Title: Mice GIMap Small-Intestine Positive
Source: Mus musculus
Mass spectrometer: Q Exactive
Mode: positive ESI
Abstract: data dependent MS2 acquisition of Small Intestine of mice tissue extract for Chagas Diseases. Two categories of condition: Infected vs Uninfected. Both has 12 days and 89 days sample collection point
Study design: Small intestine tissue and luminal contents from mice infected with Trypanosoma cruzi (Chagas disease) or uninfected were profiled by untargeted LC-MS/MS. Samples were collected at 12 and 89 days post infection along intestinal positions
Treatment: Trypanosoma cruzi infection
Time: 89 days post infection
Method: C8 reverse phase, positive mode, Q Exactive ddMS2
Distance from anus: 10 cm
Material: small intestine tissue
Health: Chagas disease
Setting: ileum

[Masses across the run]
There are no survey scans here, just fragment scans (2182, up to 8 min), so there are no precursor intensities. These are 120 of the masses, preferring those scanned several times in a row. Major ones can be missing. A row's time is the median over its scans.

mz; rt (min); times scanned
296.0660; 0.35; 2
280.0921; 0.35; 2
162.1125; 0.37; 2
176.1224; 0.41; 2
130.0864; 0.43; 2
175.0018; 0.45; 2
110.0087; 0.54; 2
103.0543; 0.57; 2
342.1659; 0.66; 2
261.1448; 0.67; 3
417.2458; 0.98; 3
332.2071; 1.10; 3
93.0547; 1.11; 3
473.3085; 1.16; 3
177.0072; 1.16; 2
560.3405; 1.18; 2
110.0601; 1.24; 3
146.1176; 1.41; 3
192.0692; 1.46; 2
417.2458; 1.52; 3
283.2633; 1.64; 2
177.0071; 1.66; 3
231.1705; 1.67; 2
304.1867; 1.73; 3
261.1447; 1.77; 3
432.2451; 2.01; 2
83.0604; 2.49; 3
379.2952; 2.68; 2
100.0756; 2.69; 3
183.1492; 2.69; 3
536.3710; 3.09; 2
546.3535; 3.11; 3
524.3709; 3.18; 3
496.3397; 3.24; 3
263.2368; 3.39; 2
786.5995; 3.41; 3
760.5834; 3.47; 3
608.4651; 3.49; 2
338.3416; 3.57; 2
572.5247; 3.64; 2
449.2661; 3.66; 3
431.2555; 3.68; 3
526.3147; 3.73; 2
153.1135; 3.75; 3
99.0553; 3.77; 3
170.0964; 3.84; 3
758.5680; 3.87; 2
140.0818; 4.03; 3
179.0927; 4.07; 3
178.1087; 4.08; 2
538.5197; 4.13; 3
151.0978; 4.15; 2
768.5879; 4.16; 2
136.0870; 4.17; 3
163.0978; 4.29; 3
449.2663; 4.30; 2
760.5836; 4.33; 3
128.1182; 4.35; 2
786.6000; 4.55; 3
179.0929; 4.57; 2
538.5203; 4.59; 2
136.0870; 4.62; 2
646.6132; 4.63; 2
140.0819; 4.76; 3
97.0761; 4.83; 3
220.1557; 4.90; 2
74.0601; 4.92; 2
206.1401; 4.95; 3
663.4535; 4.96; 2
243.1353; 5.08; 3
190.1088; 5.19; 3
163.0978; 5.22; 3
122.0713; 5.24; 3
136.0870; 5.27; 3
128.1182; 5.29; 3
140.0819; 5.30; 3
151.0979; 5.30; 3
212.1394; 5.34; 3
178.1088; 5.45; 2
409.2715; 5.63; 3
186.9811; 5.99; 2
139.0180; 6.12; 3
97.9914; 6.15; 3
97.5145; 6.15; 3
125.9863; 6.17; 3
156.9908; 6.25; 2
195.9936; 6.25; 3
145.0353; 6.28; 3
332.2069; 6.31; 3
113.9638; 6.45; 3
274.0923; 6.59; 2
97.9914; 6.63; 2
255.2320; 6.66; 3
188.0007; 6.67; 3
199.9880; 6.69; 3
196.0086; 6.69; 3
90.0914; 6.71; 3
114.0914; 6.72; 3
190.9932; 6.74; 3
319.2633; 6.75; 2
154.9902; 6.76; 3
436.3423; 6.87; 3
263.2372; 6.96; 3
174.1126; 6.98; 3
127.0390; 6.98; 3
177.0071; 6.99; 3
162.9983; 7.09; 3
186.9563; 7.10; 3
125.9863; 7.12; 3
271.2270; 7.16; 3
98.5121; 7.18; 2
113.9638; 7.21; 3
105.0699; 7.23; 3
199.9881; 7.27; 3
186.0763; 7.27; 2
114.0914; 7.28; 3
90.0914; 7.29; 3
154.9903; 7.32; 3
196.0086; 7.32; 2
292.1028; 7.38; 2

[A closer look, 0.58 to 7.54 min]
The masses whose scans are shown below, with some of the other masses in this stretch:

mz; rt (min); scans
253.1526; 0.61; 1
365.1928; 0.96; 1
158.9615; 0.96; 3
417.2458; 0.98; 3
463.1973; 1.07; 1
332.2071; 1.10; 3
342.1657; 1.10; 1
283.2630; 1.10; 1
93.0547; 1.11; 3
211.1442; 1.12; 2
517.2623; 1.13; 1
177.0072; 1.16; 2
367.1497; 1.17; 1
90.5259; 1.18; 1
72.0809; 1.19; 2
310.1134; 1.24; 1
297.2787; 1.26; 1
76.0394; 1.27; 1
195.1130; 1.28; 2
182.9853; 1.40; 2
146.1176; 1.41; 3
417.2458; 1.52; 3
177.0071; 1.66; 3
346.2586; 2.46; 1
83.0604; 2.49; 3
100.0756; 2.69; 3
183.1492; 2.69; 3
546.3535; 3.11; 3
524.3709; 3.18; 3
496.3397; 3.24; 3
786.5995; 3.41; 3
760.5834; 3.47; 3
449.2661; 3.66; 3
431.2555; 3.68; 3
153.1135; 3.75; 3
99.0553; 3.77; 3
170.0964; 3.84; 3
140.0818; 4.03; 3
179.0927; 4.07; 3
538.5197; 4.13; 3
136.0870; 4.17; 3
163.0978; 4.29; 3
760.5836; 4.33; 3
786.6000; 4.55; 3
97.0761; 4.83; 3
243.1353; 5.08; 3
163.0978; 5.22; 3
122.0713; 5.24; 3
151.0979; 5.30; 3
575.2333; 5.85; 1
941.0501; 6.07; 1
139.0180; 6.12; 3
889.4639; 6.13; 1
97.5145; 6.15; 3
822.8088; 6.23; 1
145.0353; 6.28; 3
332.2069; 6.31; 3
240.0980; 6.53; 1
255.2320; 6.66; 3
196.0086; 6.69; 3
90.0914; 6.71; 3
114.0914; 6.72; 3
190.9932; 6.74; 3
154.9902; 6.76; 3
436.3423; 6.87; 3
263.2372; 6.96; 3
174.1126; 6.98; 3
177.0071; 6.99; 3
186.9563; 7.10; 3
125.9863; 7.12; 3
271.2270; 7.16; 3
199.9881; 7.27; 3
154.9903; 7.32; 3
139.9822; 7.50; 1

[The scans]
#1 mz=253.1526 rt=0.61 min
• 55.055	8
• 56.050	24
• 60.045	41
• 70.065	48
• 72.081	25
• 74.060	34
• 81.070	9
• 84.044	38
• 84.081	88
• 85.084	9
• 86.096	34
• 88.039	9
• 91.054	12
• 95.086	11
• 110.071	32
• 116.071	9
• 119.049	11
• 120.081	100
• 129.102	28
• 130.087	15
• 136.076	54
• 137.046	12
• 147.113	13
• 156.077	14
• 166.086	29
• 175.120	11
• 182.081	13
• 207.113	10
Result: Tentative composition C11H22N2NaO3+. (p = 0.69). Likely class: Carboxylic acids and derivatives.
Peak formulas, by exact mass: 175.120 C9H16N2Na+; 166.086 C9H12NO2+; 147.113 C6H15N2O2+; 136.076 C8H10NO+; 130.087 C6H12NO2+; 129.102 C6H13N2O+; 120.081 C8H10N+; 119.049 C8H7O+; 116.071 C5H10NO2+; 95.086 C7H11+; 91.054 C7H7+; 88.039 C3H6NO2+; 86.096 C5H12N+; 84.081 C5H10N+; 84.044 C4H6NO+; 81.070 C6H9+; 74.060 C3H8NO+; 72.081 C4H10N+; 70.065 C4H8N+; 60.045 C2H6NO+; 56.050 C3H6N+; 55.055 C4H7+

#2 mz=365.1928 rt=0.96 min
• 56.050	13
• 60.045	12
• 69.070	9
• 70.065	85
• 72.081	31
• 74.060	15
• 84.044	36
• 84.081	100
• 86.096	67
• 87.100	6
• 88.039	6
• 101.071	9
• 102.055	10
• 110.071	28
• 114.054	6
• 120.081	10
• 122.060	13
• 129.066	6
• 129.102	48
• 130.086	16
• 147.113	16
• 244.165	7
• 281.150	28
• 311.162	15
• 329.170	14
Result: C15H29N2O8+; most likely C15H28N2O8 as [M+H]+. No structure assigned. A better scan would help confirm this. (p = 0.82).
Peak formulas, by exact mass: 329.170 C15H25N2O6+; 281.150 C14H21N2O4+; 147.113 C6H15N2O2+; 130.086 C6H12NO2+; 129.102 C6H13N2O+; 129.066 C5H9N2O2+; 122.060 C7H8NO+; 120.081 C8H10N+; 114.054 C5H8NO2+; 102.055 C4H8NO2+; 101.071 C4H9N2O+; 88.039 C3H6NO2+; 86.096 C5H12N+; 84.081 C5H10N+; 84.044 C4H6NO+; 74.060 C3H8NO+; 72.081 C4H10N+; 70.065 C4H8N+; 69.070 C5H9+; 60.045 C2H6NO+; 56.050 C3H6N+

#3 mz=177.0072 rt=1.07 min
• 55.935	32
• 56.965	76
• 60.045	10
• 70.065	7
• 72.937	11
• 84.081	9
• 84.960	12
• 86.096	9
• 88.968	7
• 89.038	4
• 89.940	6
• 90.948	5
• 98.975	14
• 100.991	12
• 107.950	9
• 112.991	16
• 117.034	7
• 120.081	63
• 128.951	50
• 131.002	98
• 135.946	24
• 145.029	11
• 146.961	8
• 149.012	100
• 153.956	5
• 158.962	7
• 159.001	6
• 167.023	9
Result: Likely calcium adduct ion: CaC4H9O5+. (p = 0.95)

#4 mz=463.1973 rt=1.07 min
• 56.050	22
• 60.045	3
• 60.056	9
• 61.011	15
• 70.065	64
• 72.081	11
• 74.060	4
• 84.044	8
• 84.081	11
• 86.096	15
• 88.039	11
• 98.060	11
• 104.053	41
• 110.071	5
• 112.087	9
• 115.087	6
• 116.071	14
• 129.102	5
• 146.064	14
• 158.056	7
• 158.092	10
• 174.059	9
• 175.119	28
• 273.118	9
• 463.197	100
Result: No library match. Formula: undetermined. By mass alone: 158.092 C6H12N3O2+, 129.102 C6H13N2O+, 116.071 C5H10NO2+, 115.087 C5H11N2O+, 110.071 C5H8N3+, 98.060 C5H8NO+, 88.039 C3H6NO2+, 86.096 C5H12N+, 84.081 C5H10N+, 84.044 C4H6NO+, 74.060 C3H8NO+, 72.081 C4H10N+, 70.065 C4H8N+, 56.050 C3H6N+. Possible markers: 86.096 (leucine or isoleucine immonium), 84.081 (lysine or pipecolate immonium), 70.065 (proline immonium).

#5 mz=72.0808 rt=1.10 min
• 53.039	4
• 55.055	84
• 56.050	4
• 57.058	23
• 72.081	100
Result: Ion formula C4H10N+; adduct and structure open. May be an in-source fragment. (p = 1.00).
Peak formulas, by exact mass: 72.081 C4H10N+ (precursor); 56.050 C3H6N+; 55.055 C4H7+

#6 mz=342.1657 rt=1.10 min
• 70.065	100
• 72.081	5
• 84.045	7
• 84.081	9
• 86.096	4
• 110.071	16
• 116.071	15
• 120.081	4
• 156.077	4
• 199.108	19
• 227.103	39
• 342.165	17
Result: Likely Pro-Glu-Pro, O=C(O)CCC(NC(=O)C1CCCN1)C(=O)N1CCCC1C(=O)O or a close isomer (C15H23N3O6, [M+H]+). (p = 0.72). Likely class: Polypeptides.
Peak formulas, by exact mass: 342.165 C15H24N3O6+ (precursor); 227.103 C10H15N2O4+; 199.108 C9H15N2O3+; 156.077 C6H10N3O2+; 120.081 C8H10N+; 116.071 C5H10NO2+; 110.071 C5H8N3+; 86.096 C5H12N+; 84.081 C5H10N+; 84.045 C4H6NO+; 72.081 C4H10N+; 70.065 C4H8N+

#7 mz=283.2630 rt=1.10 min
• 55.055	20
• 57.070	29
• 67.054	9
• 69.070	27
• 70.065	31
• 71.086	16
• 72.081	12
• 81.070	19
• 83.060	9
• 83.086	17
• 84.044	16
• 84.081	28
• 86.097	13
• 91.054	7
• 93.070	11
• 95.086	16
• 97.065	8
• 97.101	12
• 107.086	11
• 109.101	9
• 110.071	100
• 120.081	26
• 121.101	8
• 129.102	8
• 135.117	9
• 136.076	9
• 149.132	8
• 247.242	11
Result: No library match. Formula: undetermined. Mass differences fit 2 H2O to 247.242. By mass alone: 109.101 C8H13+, 97.101 C7H13+, 97.065 C6H9O+, 95.086 C7H11+, 83.086 C6H11+, 83.060 C4H7N2+, 81.070 C6H9+, 72.081 C4H10N+, 71.086 C5H11+, 70.065 C4H8N+, 69.070 C5H9+, 67.054 C5H7+, 57.070 C4H9+, 55.055 C4H7+. Possible markers: 70.065 (proline immonium).

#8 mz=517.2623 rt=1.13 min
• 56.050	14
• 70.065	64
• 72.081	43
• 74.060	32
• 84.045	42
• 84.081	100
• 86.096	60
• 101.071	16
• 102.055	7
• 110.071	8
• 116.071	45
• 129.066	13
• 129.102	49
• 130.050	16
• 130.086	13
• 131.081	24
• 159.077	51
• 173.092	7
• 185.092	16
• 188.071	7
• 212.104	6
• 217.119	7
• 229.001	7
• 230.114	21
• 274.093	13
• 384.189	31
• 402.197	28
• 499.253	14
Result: Tentative composition C21H37N6O9+. (p = 0.69).
Peak formulas, by exact mass: 499.253 C21H35N6O8+; 402.197 C16H28N5O7+; 384.189 C16H26N5O6+; 230.114 C9H16N3O4+; 217.119 C9H17N2O4+; 212.104 C9H14N3O3+; 188.071 C11H10NO2+; 185.092 C8H13N2O3+; 173.092 C7H13N2O3+; 159.077 C6H11N2O3+; 131.081 C5H11N2O2+; 130.086 C6H12NO2+; 130.050 C5H8NO3+; 129.102 C6H13N2O+; 129.066 C5H9N2O2+; 116.071 C5H10NO2+; 110.071 C5H8N3+; 102.055 C4H8NO2+; 101.071 C4H9N2O+; 86.096 C5H12N+; 84.081 C5H10N+; 84.045 C4H6NO+; 74.060 C3H8NO+; 72.081 C4H10N+; 70.065 C4H8N+; 56.050 C3H6N+

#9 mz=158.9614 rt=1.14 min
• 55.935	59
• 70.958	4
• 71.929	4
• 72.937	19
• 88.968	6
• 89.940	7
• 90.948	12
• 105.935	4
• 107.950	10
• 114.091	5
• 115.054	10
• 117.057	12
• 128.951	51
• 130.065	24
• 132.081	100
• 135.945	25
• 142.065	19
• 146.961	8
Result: Reads as salt cluster ion. (p = 0.97)

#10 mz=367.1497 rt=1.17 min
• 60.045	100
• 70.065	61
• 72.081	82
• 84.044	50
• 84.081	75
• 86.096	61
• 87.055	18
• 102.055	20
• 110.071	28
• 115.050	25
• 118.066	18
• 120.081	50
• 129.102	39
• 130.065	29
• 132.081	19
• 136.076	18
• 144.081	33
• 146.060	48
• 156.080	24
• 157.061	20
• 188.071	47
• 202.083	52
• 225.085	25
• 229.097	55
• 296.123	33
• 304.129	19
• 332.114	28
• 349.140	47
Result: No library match. Candidate ion formulas, none certain: C17H23N2O7+ 0.89. The first would be C17H22N2O7 as [M+H]+. Assuming C17H23N2O7+: peaks explained: 349.140 C17H21N2O6+, 332.114 C17H18NO6+, 229.097 C13H13N2O2+, 188.071 C11H10NO2+, 157.061 C6H9N2O3+, 156.080 C11H10N+, 146.060 C9H8NO+, 144.081 C10H10N+, 136.076 C8H10NO+, 132.081 C9H10N+, 130.065 C9H8N+, 129.102 C6H13N2O+, 120.081 C8H10N+, 118.066 C8H8N+, 115.050 C4H7N2O2+, 102.055 C4H8NO2+, 87.055 C3H7N2O+, 86.096 C5H12N+, 84.081 C5H10N+, 84.044 C4H6NO+, 72.081 C4H10N+, 70.065 C4H8N+, 60.045 C2H6NO+. Mass differences fit H2O to 349.140, H2O + NH3 to 332.114.

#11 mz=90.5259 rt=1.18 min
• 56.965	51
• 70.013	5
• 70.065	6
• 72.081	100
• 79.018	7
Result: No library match. Formula: undetermined.

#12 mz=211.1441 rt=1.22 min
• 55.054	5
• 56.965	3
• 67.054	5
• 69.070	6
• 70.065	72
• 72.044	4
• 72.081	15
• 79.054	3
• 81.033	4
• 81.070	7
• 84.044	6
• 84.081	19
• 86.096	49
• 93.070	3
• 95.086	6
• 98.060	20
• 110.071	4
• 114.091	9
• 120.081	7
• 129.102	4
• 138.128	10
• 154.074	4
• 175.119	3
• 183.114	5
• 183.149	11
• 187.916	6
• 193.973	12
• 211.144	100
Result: Likely Cyclo(proline-leucine), CC(C)CC1NC(=O)C2CCCN2C1=O or a close isomer (C11H18N2O2, [M+H]+). (p = 0.87). Likely class: Carboxylic acids and derivatives.
Chance of each structure for C11H18N2O2 [M+H]+: Cyclo(proline-leucine), CC(C)CC1NC(=O)C2CCCN2C1=O: 0.36; other: 0.64
Peak formulas, by exact mass: 211.144 C11H19N2O2+ (precursor); 183.149 C10H19N2O+; 138.128 C9H16N+; 129.102 C6H13N2O+; 120.081 C8H10N+; 114.091 C6H12NO+; 98.060 C5H8NO+; 95.086 C7H11+; 93.070 C7H9+; 86.096 C5H12N+; 84.081 C5H10N+; 84.044 C4H6NO+; 81.070 C6H9+; 81.033 C5H5O+; 79.054 C6H7+; 72.081 C4H10N+; 72.044 C3H6NO+; 70.065 C4H8N+; 69.070 C5H9+; 67.054 C5H7+; 55.054 C4H7+

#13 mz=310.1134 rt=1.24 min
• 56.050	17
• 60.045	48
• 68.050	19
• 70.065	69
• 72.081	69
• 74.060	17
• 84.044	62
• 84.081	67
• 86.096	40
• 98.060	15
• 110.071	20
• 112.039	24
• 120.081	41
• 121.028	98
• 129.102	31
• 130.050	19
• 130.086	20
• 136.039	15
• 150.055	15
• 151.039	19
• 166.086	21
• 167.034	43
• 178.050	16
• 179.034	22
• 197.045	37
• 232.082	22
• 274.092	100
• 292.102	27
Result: Likely N-acetylneuraminate, CC(=O)NC1C(O)CC(O)(C(=O)O)OC1C(O)C(O)CO or a close isomer (C11H19NO9, [M+H]+). (p = 0.84). Likely class: Organooxygen compounds.
Chance of each structure for C11H19NO9 [M+H]+: N-acetylneuraminate, CC(=O)NC1C(O)CC(O)(C(=O)O)OC1C(O)C(O)CO: 0.45; Aceneuramic acid, CC(=O)NC(C(O)CC(=O)C(=O)O)C(O)C(O)C(O)CO: 0.09; CC(=O)NC(C(O)C(O)CO)C1OC(O)(C(=O)O)CC1O: 0.05; other: 0.41
Peak formulas, by exact mass: 292.102 C11H18NO8+; 274.092 C11H16NO7+; 232.082 C9H14NO6+; 197.045 C9H9O5+; 179.034 C9H7O4+; 178.050 C9H8NO3+; 167.034 C8H7O4+; 166.086 C9H12NO2+; 151.039 C8H7O3+; 150.055 C8H8NO2+; 136.039 C7H6NO2+; 130.086 C6H12NO2+; 130.050 C5H8NO3+; 121.028 C7H5O2+; 120.081 C8H10N+; 112.039 C5H6NO2+; 98.060 C5H8NO+; 86.096 C5H12N+; 84.081 C5H10N+; 84.044 C4H6NO+; 74.060 C3H8NO+; 72.081 C4H10N+; 70.065 C4H8N+; 68.050 C4H6N+; 60.045 C2H6NO+; 56.050 C3H6N+

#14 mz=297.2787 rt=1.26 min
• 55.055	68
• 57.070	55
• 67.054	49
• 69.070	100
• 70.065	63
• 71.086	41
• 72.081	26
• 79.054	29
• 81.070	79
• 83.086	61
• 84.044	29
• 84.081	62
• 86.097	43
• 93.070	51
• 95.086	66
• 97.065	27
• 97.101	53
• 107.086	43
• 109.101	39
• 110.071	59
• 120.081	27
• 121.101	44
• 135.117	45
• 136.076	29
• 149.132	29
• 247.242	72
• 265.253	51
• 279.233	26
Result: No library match. Formula: undetermined. Mass differences fit CH4O to 265.253. By mass alone: 109.101 C8H13+, 97.101 C7H13+, 97.065 C6H9O+, 95.086 C7H11+, 93.070 C7H9+, 86.097 C5H12N+, 84.081 C5H10N+, 84.044 C4H6NO+, 83.086 C6H11+, 81.070 C6H9+, 79.054 C6H7+, 72.081 C4H10N+, 71.086 C5H11+, 70.065 C4H8N+, 69.070 C5H9+, 67.054 C5H7+, 57.070 C4H9+, 55.055 C4H7+. Possible markers: 86.097 (leucine or isoleucine immonium), 84.081 (lysine or pipecolate immonium), 84.044 (glutamate or glutamine fragment).

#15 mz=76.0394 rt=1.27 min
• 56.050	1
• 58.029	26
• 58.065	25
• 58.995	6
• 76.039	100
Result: C2H6NO2+; most likely C2H5NO2 as [M+H]+. No structure assigned.

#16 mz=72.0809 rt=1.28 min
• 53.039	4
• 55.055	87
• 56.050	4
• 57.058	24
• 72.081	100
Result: Ion formula C4H10N+; adduct and structure open. (p = 1.00).
Peak formulas, by exact mass: 72.081 C4H10N+ (precursor); 56.050 C3H6N+; 55.055 C4H7+

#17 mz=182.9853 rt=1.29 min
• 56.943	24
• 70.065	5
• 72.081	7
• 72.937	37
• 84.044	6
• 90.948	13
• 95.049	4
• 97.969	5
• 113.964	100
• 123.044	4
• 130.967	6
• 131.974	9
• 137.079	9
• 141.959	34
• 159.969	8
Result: Reads as inorganic or metal-containing ion. (p = 0.80)

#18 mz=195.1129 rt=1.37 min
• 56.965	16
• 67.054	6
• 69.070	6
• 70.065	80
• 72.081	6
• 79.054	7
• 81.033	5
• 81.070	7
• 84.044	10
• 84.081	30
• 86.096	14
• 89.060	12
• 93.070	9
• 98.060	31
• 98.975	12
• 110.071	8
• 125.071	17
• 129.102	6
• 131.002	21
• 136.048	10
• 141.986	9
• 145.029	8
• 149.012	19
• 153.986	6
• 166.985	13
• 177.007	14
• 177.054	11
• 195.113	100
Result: C10H15N2O2+; most likely C10H14N2O2 as [M+H]+. No structure assigned. (p = 0.71).
Chance of each structure for C10H14N2O2 [M+H]+: O=C1C2CCCN2C(=O)C2CCCN12: 0.34; other: 0.66
Peak formulas, by exact mass: 195.113 C10H15N2O2+ (precursor); 129.102 C6H13N2O+; 125.071 C6H9N2O+; 98.060 C5H8NO+; 93.070 C7H9+; 86.096 C5H12N+; 84.081 C5H10N+; 84.044 C4H6NO+; 81.070 C6H9+; 81.033 C5H5O+; 79.054 C6H7+; 72.081 C4H10N+; 70.065 C4H8N+; 69.070 C5H9+; 67.054 C5H7+

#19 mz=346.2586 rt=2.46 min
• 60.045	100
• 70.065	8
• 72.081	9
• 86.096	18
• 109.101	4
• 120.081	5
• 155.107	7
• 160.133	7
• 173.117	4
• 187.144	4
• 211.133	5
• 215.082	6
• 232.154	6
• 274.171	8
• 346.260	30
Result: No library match. Candidate ion formulas, none certain: C18H36NO5+ 0.56. Assuming C18H36NO5+: fragments: 232.154 C11H22NO4+, 173.117 C9H17O3+, 160.133 C8H18NO2+, 155.107 C9H15O2+, 120.081 C8H10N+, 109.101 C8H13+, 86.096 C5H12N+, 72.081 C4H10N+, 70.065 C4H8N+, 60.045 C2H6NO+.

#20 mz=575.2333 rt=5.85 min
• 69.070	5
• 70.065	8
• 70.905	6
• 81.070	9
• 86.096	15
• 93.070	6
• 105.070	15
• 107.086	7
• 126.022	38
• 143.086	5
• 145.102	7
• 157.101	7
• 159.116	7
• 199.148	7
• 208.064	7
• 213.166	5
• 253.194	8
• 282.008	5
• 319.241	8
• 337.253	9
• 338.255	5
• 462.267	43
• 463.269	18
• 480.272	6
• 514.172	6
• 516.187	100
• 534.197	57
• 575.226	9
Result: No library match. Formula: undetermined. By mass alone: 159.116 C12H15+, 157.101 C12H13+, 145.102 C11H13+, 143.086 C11H11+, 107.086 C8H11+, 105.070 C8H9+, 93.070 C7H9+, 86.096 C5H12N+, 81.070 C6H9+, 70.065 C4H8N+, 69.070 C5H9+. Possible markers: 86.096 (leucine or isoleucine immonium).

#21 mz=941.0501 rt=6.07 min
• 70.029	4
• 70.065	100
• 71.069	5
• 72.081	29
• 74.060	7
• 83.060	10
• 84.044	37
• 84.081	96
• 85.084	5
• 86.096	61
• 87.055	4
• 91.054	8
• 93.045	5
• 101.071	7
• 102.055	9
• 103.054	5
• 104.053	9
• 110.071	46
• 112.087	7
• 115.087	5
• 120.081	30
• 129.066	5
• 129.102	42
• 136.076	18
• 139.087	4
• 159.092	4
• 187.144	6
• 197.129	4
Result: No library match. Formula: undetermined. By mass alone: 136.076 C8H10NO+, 129.102 C6H13N2O+, 120.081 C8H10N+, 115.087 C5H11N2O+, 112.087 C5H10N3+, 110.071 C5H8N3+, 102.055 C4H8NO2+, 101.071 C4H9N2O+, 93.045 C5H5N2+, 91.054 C7H7+, 86.096 C5H12N+, 84.081 C5H10N+, 84.044 C4H6NO+, 83.060 C4H7N2+, 74.060 C3H8NO+, 72.081 C4H10N+, 70.065 C4H8N+. Possible markers: 136.076 (tyrosine immonium), 120.081 (phenylalanine immonium), 110.071 (histidine immonium).

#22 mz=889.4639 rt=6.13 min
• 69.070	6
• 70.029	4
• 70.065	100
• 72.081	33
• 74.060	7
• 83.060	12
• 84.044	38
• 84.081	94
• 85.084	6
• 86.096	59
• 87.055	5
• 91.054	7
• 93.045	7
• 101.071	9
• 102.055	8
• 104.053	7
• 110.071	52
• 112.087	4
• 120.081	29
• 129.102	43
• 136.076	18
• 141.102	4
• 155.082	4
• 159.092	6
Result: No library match. Formula: undetermined. By mass alone: 159.092 C10H11N2+, 136.076 C8H10NO+, 129.102 C6H13N2O+, 120.081 C8H10N+, 110.071 C5H8N3+, 102.055 C4H8NO2+, 101.071 C4H9N2O+, 93.045 C5H5N2+, 91.054 C7H7+, 86.096 C5H12N+, 84.081 C5H10N+, 84.044 C4H6NO+, 83.060 C4H7N2+, 74.060 C3H8NO+, 72.081 C4H10N+, 70.065 C4H8N+, 69.070 C5H9+. Possible markers: 136.076 (tyrosine immonium), 120.081 (phenylalanine immonium), 110.071 (histidine immonium).

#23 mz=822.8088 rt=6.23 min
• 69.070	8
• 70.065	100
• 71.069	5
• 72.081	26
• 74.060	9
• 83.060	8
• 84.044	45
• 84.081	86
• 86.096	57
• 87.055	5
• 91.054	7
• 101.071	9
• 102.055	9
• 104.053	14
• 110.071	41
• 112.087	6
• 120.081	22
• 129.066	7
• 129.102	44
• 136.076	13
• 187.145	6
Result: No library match. Formula: undetermined. By mass alone: 136.076 C8H10NO+, 129.102 C6H13N2O+, 129.066 C5H9N2O2+, 120.081 C8H10N+, 112.087 C5H10N3+, 110.071 C5H8N3+, 102.055 C4H8NO2+, 101.071 C4H9N2O+, 91.054 C7H7+, 87.055 C3H7N2O+, 86.096 C5H12N+, 84.081 C5H10N+, 84.044 C4H6NO+, 83.060 C4H7N2+, 74.060 C3H8NO+, 72.081 C4H10N+, 70.065 C4H8N+, 69.070 C5H9+. Possible markers: 120.081 (phenylalanine immonium), 110.071 (histidine immonium), 86.096 (leucine or isoleucine immonium).

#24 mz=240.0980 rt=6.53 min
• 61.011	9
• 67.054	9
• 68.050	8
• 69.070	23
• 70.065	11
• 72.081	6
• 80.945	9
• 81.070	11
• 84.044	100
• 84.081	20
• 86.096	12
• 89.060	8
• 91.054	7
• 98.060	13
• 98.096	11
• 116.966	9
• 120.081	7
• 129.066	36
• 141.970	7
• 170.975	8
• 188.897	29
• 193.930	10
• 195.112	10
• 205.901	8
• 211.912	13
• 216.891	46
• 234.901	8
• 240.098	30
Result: Tentative composition C10H14N3O4+. (p = 0.52).
Peak formulas, by exact mass: 240.098 C10H14N3O4+ (precursor); 129.066 C5H9N2O2+; 120.081 C8H10N+; 98.096 C6H12N+; 98.060 C5H8NO+; 91.054 C7H7+; 89.060 C4H9O2+; 84.081 C5H10N+; 84.044 C4H6NO+; 81.070 C6H9+; 72.081 C4H10N+; 70.065 C4H8N+; 69.070 C5H9+; 68.050 C4H6N+; 67.054 C5H7+

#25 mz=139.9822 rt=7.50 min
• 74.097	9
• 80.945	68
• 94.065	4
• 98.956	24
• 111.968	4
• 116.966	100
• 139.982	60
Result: Reads as inorganic or metal-containing ion. (p = 0.80)

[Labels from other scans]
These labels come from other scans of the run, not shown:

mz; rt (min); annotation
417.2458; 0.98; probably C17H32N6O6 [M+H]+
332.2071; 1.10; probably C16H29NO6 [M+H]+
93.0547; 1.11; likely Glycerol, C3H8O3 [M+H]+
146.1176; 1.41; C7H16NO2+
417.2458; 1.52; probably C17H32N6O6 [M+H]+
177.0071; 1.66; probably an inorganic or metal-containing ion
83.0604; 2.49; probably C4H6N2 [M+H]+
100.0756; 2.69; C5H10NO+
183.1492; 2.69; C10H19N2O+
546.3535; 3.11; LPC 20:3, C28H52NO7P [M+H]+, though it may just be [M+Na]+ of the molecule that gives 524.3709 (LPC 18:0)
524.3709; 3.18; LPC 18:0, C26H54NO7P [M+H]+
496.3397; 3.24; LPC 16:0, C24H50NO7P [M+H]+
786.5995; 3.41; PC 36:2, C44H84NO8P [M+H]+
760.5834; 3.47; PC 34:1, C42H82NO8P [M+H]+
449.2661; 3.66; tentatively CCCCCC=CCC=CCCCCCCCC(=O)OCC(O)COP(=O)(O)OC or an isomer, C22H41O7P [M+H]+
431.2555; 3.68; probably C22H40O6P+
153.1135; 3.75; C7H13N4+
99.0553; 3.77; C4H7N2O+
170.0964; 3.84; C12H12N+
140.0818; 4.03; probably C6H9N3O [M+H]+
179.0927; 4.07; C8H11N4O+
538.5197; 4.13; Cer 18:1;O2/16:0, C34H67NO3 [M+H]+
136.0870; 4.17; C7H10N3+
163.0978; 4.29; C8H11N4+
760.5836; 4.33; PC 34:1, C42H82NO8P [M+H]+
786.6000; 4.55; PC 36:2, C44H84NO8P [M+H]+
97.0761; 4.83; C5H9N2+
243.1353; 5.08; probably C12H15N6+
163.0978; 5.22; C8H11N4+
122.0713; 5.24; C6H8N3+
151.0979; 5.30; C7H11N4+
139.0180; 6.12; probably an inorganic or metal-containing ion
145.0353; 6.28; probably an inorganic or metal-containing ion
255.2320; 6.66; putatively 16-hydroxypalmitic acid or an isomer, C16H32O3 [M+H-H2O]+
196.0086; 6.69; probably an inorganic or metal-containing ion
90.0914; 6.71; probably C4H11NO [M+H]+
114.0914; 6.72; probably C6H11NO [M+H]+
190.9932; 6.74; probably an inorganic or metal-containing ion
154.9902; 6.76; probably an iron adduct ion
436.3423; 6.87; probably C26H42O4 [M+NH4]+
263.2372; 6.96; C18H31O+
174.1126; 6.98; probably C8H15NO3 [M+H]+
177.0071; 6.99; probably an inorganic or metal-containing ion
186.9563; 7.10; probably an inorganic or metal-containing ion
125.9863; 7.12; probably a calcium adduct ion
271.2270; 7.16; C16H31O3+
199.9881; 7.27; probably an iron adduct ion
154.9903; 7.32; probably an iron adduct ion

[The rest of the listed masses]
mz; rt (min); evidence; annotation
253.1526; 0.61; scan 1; tentatively C11H22N2NaO3+
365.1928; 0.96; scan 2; probably C15H28N2O8 [M+H]+
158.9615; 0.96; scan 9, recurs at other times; probably a salt cluster ion (perhaps background, or a peak's tail)
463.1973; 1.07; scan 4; unlabelled
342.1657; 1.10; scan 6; likely Pro-Glu-Pro or an isomer, C15H23N3O6 [M+H]+
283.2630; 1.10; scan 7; unlabelled
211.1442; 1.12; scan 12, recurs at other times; likely Cyclo(proline-leucine) or an isomer, C11H18N2O2 [M+H]+ (perhaps background, or a peak's tail)
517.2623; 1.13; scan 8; tentatively C21H37N6O9+
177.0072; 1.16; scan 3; probably a calcium adduct ion
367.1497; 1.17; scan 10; unlabelled
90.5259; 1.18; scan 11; unlabelled
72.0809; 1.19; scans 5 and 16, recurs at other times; C4H10N+ (perhaps background, or a peak's tail)
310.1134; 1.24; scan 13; likely N-acetylneuraminate or an isomer, C11H19NO9 [M+H]+
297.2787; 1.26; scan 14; unlabelled
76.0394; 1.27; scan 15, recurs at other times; probably C2H5NO2 [M+H]+ (perhaps background, or a peak's tail)
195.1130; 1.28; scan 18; probably C10H14N2O2 [M+H]+
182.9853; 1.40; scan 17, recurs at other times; probably an inorganic or metal-containing ion (perhaps background, or a peak's tail)
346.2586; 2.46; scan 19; unlabelled
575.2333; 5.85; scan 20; unlabelled
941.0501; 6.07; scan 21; unlabelled
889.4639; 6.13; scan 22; unlabelled
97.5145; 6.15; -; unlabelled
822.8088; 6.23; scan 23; unlabelled
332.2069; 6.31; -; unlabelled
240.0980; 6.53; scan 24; tentatively C10H14N3O4+
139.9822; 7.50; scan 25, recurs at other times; probably an inorganic or metal-containing ion (perhaps background, or a peak's tail)